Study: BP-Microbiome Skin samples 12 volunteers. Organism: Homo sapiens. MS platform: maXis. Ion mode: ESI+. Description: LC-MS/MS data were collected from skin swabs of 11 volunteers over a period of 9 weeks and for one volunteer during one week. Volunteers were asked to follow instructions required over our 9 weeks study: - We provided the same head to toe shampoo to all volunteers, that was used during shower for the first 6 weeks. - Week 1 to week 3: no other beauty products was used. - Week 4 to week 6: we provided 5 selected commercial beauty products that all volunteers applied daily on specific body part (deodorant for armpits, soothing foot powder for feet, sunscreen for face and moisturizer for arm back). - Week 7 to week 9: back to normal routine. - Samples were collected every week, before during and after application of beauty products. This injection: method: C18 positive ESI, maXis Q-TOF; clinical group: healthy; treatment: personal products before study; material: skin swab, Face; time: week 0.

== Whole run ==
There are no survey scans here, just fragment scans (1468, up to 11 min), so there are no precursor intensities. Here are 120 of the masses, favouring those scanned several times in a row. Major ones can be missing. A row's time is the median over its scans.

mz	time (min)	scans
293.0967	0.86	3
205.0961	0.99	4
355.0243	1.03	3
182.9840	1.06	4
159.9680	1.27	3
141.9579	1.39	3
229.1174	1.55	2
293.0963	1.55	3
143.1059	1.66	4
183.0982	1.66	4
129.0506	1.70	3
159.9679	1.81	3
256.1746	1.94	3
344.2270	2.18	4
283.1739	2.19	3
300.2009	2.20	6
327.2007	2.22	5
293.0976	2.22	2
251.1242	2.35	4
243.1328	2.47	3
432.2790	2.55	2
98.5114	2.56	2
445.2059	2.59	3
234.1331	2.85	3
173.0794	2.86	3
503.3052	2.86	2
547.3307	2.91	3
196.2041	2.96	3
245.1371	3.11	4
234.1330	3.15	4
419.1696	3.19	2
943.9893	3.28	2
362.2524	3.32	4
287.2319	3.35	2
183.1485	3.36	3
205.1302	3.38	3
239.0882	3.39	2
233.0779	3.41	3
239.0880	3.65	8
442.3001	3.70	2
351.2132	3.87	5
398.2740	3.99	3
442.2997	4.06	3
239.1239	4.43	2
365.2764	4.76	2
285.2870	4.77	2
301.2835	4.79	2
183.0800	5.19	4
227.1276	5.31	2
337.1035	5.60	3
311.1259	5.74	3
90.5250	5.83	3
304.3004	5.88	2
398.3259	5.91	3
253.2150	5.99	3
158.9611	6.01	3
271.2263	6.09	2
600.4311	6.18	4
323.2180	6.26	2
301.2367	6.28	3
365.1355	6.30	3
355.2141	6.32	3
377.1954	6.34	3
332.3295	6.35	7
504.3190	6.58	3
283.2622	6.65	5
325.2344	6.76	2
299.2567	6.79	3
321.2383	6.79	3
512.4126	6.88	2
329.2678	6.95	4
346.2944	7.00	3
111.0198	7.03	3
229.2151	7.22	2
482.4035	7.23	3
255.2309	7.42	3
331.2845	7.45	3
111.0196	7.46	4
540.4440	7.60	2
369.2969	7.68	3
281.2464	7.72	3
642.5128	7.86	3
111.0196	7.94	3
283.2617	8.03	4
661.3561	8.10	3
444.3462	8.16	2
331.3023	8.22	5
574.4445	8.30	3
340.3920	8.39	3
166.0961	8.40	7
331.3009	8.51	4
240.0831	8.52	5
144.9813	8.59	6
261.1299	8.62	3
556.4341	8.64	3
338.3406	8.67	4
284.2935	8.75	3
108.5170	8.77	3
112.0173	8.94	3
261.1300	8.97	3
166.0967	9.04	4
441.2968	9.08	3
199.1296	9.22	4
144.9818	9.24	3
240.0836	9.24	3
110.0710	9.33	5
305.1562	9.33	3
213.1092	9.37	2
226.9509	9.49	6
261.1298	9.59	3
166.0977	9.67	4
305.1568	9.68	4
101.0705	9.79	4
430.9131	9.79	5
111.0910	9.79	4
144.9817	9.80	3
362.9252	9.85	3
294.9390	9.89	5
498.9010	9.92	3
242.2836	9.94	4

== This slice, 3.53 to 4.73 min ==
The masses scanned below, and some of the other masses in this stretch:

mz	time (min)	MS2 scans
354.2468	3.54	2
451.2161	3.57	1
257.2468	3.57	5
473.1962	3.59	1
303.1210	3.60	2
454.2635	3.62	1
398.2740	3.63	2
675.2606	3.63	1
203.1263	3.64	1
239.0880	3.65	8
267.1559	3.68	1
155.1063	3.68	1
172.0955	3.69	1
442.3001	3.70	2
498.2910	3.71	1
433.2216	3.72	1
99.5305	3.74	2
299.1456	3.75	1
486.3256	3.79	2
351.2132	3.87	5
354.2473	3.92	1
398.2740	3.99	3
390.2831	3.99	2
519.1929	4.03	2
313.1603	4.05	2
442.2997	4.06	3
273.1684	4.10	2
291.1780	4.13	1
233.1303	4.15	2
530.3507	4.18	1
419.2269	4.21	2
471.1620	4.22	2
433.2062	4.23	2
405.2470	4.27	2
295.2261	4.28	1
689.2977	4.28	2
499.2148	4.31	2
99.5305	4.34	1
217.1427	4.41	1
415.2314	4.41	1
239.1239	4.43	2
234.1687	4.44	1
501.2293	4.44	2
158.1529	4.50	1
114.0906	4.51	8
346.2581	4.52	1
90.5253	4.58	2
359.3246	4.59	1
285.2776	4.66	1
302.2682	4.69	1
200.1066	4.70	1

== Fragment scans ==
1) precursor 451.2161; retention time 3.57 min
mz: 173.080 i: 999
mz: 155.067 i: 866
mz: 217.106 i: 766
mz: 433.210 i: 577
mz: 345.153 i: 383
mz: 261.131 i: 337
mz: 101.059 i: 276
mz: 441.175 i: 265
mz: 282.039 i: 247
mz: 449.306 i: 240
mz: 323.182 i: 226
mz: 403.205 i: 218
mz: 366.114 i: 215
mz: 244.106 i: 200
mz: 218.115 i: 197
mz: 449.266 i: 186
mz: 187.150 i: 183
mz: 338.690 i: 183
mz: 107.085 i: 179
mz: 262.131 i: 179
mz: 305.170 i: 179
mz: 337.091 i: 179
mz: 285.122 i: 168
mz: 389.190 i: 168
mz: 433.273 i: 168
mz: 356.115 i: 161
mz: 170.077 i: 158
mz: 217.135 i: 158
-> Composition C20H35O11+; not identified further. This scan alone may not settle the call. Some main peaks are unassigned, so the spectrum may be mixed.

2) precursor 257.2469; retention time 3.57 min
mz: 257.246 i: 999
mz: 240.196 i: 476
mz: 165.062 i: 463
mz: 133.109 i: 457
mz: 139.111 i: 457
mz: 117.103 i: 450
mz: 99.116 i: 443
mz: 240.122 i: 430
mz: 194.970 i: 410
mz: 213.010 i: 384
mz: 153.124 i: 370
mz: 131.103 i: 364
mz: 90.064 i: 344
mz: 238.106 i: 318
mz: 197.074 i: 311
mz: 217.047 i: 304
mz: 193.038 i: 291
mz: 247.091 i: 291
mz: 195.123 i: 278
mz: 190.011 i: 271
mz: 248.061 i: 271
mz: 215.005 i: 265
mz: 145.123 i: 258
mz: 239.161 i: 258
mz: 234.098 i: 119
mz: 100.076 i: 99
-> Ion formula probably C16H33O2+. This scan alone may not settle the call. Some main peaks are unassigned, so the spectrum may be mixed.

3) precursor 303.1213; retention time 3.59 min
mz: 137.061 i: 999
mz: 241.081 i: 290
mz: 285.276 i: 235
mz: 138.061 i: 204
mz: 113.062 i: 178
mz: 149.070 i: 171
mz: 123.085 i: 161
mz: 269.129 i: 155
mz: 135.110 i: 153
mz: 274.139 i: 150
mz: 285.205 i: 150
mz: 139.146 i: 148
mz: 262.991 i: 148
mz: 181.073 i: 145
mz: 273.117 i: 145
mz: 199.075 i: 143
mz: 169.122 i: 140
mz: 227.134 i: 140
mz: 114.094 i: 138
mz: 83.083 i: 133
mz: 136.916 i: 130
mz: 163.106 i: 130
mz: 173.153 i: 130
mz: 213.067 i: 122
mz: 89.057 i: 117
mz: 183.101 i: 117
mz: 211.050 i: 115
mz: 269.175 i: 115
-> Ion formula probably C17H19O5+. This scan alone may not settle the call. Some main peaks are unassigned, so the spectrum may be mixed.

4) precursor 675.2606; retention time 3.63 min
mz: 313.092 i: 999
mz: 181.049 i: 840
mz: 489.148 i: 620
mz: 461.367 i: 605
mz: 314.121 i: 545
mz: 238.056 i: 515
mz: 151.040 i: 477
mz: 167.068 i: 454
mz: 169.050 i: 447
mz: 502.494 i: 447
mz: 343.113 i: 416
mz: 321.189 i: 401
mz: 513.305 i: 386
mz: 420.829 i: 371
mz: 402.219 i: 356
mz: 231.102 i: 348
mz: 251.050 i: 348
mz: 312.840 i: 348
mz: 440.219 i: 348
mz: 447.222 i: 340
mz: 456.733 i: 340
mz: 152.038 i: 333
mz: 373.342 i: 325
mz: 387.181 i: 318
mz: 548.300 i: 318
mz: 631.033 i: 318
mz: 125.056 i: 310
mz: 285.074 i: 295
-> [M+H]+ of C34H42O14; a weak lead is COc1cc(CC(CO)C(CO)Cc2ccc(OC3OC(COC(=O)c4ccc(O)c(OC)c4)C(O)C(O)C3O)c(OC)c2)ccc1O or something close to it. Estimated probability 0.52. Class: Lignan glycosides. This scan alone may not settle the call.
Peaks: 447.222 = C21H35O10+; 387.181 = C22H27O6+; 343.113 = C26H15O+; 321.189 = C15H29O7+; 313.092 = C14H17O8+; 285.074 = C16H13O5+; 231.102 = C14H15O3+; 181.049 = C9H9O4+; 169.050 = C8H9O4+; 151.040 = C8H7O3+
Chance of each structure for C34H42O14 [M+H]+: COc1cc(CC(CO)C(CO)Cc2ccc(OC3OC(COC(=O)c4ccc(O)c(OC)c4)C(O)C(O)C3O)c(OC)c2)ccc1O, p=39%; none of these, p=61%

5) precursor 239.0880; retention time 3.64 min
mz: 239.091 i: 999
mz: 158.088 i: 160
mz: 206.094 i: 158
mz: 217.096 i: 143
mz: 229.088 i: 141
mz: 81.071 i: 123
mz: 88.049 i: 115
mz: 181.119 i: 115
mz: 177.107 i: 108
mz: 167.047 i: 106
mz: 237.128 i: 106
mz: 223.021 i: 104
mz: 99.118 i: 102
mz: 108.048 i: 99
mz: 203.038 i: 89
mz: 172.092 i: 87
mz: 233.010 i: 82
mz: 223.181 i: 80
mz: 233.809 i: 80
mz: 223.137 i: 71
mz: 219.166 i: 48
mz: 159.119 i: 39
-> Ion formula probably C10H16NaO5+. Another ion of the same compound would help confirm this.

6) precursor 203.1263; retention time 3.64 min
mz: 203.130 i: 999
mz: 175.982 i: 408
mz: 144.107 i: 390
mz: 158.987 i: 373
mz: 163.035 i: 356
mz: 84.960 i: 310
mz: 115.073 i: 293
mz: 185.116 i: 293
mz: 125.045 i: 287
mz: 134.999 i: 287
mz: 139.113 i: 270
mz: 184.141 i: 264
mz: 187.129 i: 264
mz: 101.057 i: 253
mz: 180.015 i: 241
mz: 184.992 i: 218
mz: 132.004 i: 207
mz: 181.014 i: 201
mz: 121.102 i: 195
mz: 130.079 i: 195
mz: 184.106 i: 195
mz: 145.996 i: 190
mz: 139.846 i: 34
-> Precursor loses H2O to 185.116. Formula: undetermined. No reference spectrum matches.

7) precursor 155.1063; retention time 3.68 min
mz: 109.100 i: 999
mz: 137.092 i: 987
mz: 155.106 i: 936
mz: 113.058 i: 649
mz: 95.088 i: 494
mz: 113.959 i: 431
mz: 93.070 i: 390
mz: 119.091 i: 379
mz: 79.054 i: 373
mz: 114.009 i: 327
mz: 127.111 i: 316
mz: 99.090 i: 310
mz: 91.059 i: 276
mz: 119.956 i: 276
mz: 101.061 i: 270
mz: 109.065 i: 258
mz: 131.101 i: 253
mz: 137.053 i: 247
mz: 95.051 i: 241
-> Composition C9H15O2+; not identified further.

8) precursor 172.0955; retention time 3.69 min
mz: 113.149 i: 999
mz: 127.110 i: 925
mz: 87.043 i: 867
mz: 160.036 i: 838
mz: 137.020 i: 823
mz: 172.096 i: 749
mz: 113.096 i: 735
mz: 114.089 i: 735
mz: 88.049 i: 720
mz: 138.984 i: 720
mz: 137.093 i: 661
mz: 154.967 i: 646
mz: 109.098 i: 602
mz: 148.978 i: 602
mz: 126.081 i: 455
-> Ion formula probably C8H14NO3+. This scan alone may not settle the call. Some main peaks are unassigned, so the spectrum may be mixed.

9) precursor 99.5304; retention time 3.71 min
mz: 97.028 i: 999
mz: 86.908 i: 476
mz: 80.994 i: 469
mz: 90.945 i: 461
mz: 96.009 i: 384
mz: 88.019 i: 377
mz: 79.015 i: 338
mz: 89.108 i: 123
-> Formula: undetermined. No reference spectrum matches.

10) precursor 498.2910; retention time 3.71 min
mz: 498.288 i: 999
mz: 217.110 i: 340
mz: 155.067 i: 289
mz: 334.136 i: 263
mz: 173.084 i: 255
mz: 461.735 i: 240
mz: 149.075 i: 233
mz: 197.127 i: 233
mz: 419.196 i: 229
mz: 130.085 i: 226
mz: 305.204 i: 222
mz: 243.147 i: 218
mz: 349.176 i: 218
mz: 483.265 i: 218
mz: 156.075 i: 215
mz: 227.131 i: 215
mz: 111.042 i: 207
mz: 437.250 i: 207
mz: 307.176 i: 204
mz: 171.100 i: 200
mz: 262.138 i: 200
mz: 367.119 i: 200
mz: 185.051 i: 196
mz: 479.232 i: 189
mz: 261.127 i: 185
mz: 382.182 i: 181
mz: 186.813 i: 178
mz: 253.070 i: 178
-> Composition C22H44NO11+; not identified further. This scan alone may not settle the call.

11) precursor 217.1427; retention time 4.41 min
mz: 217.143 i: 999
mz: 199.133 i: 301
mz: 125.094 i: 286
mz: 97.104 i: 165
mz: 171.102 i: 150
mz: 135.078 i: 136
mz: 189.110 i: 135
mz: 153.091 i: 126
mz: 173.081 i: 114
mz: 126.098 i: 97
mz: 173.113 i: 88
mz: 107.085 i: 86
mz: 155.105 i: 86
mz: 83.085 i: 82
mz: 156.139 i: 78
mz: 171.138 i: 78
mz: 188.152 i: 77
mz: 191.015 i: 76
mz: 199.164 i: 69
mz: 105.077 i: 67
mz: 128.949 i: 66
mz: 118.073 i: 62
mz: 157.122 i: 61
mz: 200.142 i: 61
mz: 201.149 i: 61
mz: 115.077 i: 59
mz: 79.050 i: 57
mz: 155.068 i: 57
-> [M+H]+ of C11H20O4; best candidate, uncertain: azelaic acid monoethyl ester, CCOC(=O)CCCCCCCC(=O)O.

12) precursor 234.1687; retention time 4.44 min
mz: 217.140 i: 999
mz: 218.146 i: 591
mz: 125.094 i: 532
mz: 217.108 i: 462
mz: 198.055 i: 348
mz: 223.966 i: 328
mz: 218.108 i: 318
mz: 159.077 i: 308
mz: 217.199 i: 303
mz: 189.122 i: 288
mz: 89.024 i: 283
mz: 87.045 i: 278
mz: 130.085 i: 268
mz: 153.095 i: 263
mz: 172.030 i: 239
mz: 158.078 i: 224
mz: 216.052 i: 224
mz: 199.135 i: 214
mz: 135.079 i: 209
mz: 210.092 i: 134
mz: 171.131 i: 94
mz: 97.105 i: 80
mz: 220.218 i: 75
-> Elutes with scan 11, and the two masses fit one molecule, C11H20O4, as [M+H]+ there and [M+NH4]+ here. So this ion is probably C11H24NO4+.

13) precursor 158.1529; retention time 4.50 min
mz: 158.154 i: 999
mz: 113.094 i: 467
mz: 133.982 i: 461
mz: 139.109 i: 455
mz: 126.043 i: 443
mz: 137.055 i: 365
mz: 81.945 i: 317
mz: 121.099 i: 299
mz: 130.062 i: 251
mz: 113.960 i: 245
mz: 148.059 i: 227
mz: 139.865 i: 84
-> Ion formula probably C9H20NO+. This scan alone may not settle the call. Some main peaks are unassigned, so the spectrum may be mixed.

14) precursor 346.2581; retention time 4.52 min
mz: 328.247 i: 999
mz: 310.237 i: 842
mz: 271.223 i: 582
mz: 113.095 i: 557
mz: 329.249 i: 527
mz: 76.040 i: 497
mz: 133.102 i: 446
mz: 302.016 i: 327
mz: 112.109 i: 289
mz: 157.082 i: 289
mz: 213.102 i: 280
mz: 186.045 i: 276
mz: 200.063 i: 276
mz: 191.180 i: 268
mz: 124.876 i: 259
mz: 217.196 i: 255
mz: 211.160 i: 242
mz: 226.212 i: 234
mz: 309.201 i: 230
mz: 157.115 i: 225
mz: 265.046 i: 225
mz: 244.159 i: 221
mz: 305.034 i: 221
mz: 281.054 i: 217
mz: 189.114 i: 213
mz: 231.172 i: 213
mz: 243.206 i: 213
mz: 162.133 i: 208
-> Ion formula probably C18H36NO5+. Some main peaks are unassigned, so the spectrum may be mixed.

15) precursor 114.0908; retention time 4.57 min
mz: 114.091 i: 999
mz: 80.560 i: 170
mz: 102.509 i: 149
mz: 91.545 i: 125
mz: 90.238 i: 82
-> Ion formula probably C6H12NO+. This scan alone may not settle the call.

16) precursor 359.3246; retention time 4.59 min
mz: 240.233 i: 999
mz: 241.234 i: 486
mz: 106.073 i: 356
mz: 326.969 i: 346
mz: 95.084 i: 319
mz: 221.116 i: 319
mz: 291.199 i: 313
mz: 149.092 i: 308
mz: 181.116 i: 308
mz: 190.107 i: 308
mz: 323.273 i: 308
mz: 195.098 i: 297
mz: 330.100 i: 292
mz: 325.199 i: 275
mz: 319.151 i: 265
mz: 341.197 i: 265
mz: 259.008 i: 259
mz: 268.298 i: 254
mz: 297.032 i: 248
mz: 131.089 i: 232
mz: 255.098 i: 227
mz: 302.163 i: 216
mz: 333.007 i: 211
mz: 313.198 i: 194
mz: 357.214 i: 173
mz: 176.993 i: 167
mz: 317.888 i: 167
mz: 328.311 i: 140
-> Ion formula probably C20H43N2O3+. This scan alone may not settle the call. Some main peaks are unassigned, so the spectrum may be mixed.

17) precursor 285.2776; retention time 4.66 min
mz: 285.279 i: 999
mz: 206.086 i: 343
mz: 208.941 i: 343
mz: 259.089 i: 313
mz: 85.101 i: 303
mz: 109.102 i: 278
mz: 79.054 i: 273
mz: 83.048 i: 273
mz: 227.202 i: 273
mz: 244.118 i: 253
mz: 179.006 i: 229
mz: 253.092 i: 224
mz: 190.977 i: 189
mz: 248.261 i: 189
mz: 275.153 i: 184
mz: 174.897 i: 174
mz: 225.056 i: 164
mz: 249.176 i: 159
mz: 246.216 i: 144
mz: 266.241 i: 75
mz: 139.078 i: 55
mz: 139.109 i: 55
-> Ion formula probably C18H37O2+. This scan alone may not settle the call. Some main peaks are unassigned, so the spectrum may be mixed.

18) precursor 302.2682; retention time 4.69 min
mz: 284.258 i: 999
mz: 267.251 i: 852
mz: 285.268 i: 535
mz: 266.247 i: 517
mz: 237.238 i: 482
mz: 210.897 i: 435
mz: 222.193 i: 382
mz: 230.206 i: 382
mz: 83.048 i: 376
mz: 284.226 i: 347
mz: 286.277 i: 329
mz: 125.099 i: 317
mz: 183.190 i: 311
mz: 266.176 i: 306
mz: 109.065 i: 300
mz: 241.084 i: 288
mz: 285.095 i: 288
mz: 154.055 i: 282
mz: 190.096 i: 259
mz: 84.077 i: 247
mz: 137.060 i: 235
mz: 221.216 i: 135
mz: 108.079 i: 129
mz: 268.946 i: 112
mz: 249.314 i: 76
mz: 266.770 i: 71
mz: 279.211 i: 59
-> Ion formula probably C17H36NO3+. Some main peaks are unassigned, so the spectrum may be mixed.

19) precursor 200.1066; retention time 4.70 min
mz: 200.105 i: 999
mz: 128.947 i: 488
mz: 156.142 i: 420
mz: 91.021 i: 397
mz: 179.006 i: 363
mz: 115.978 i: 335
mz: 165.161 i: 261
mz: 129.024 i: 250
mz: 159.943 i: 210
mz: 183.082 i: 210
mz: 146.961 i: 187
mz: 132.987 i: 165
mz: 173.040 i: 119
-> Ion formula probably C13H14NO+. The call may need more than this one scan. Some main peaks are unassigned, so the spectrum may be mixed.

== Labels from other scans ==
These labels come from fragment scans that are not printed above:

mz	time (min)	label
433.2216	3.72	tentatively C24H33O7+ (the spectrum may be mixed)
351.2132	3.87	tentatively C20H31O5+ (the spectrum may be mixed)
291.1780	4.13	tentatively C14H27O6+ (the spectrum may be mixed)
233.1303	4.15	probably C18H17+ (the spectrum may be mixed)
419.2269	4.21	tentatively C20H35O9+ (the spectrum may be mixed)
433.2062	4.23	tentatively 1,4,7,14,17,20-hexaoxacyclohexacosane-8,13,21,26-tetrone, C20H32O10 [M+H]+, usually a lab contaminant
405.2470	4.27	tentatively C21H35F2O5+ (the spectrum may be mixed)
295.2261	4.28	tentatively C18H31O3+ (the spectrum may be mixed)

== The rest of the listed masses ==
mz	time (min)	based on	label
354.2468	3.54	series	likely an ethoxylated polymer, in a series with steps of C2H4O
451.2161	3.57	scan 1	probably C20H35O11+ (the spectrum may be mixed)
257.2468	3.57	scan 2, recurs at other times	tentatively C16H33O2+ (the spectrum may be mixed) (perhaps background, or a peak's tail)
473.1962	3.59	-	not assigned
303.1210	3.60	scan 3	tentatively C17H19O5+ (the spectrum may be mixed)
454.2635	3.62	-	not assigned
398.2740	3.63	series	likely an ethoxylated polymer, in a series with steps of C2H4O
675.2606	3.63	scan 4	tentatively COc1cc(CC(CO)C(CO)Cc2ccc(OC3OC(COC(=O)c4ccc(O)c(OC)c4)C(O)C(O)C3O)c(OC)c2)ccc1O or an isomer, C34H42O14 [M+H]+
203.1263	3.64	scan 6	not assigned
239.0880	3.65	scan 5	tentatively C10H16NaO5+
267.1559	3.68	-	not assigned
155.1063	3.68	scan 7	probably C9H15O2+
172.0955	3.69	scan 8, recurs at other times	tentatively C8H14NO3+ (the spectrum may be mixed) (perhaps background, or a peak's tail)
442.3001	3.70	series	likely an ethoxylated polymer, in a series with steps of C2H4O
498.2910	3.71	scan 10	probably C22H44NO11+
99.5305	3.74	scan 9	not assigned
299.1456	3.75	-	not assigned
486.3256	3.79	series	likely an ethoxylated polymer, in a series with steps of C2H4O
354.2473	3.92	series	likely an ethoxylated polymer, in a series with steps of C2H4O
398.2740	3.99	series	likely an ethoxylated polymer, in a series with steps of C2H4O
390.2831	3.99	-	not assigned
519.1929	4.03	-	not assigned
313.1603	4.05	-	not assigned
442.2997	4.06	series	likely an ethoxylated polymer, in a series with steps of C2H4O
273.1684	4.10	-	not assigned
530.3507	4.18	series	likely an ethoxylated polymer, in a series with steps of C2H4O
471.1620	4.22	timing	probably [M+K]+ of the molecule that gives 433.2062 (C20H32O10), usually a lab contaminant
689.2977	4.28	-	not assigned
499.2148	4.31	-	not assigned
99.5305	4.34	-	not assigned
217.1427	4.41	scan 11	tentatively azelaic acid monoethyl ester, C11H20O4 [M+H]+
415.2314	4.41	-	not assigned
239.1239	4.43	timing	probably [M+Na]+ of the molecule that gives 217.1427 (tentatively azelaic acid monoethyl ester)
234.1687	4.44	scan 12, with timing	probably [M+NH4]+ of the molecule that gives 217.1427 (tentatively azelaic acid monoethyl ester)
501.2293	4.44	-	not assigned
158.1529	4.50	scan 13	tentatively C9H20NO+ (the spectrum may be mixed)
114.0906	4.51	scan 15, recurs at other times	tentatively C6H12NO+ (perhaps background, or a peak's tail)
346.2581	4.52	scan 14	tentatively C18H36NO5+ (the spectrum may be mixed)
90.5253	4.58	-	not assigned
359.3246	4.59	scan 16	tentatively C20H43N2O3+ (the spectrum may be mixed)
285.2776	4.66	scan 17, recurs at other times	tentatively C18H37O2+ (the spectrum may be mixed) (perhaps background, or a peak's tail)
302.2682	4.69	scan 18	tentatively C17H36NO3+ (the spectrum may be mixed)
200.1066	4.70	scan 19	tentatively C13H14NO+ (the spectrum may be mixed)

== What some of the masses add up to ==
- At 4.23 min, 2 masses probably come from one molecule, tentatively 1,4,7,14,17,20-hexaoxacyclohexacosane-8,13,21,26-tetrone (C20H32O10), usually a lab contaminant: 433.2062 [M+H]+ and 471.1620 [M+K]+.
- At 4.41 min, 3 masses probably come from one molecule, tentatively azelaic acid monoethyl ester (C11H20O4): 217.1427 [M+H]+, 239.1239 [M+Na]+ and 234.1687 [M+NH4]+.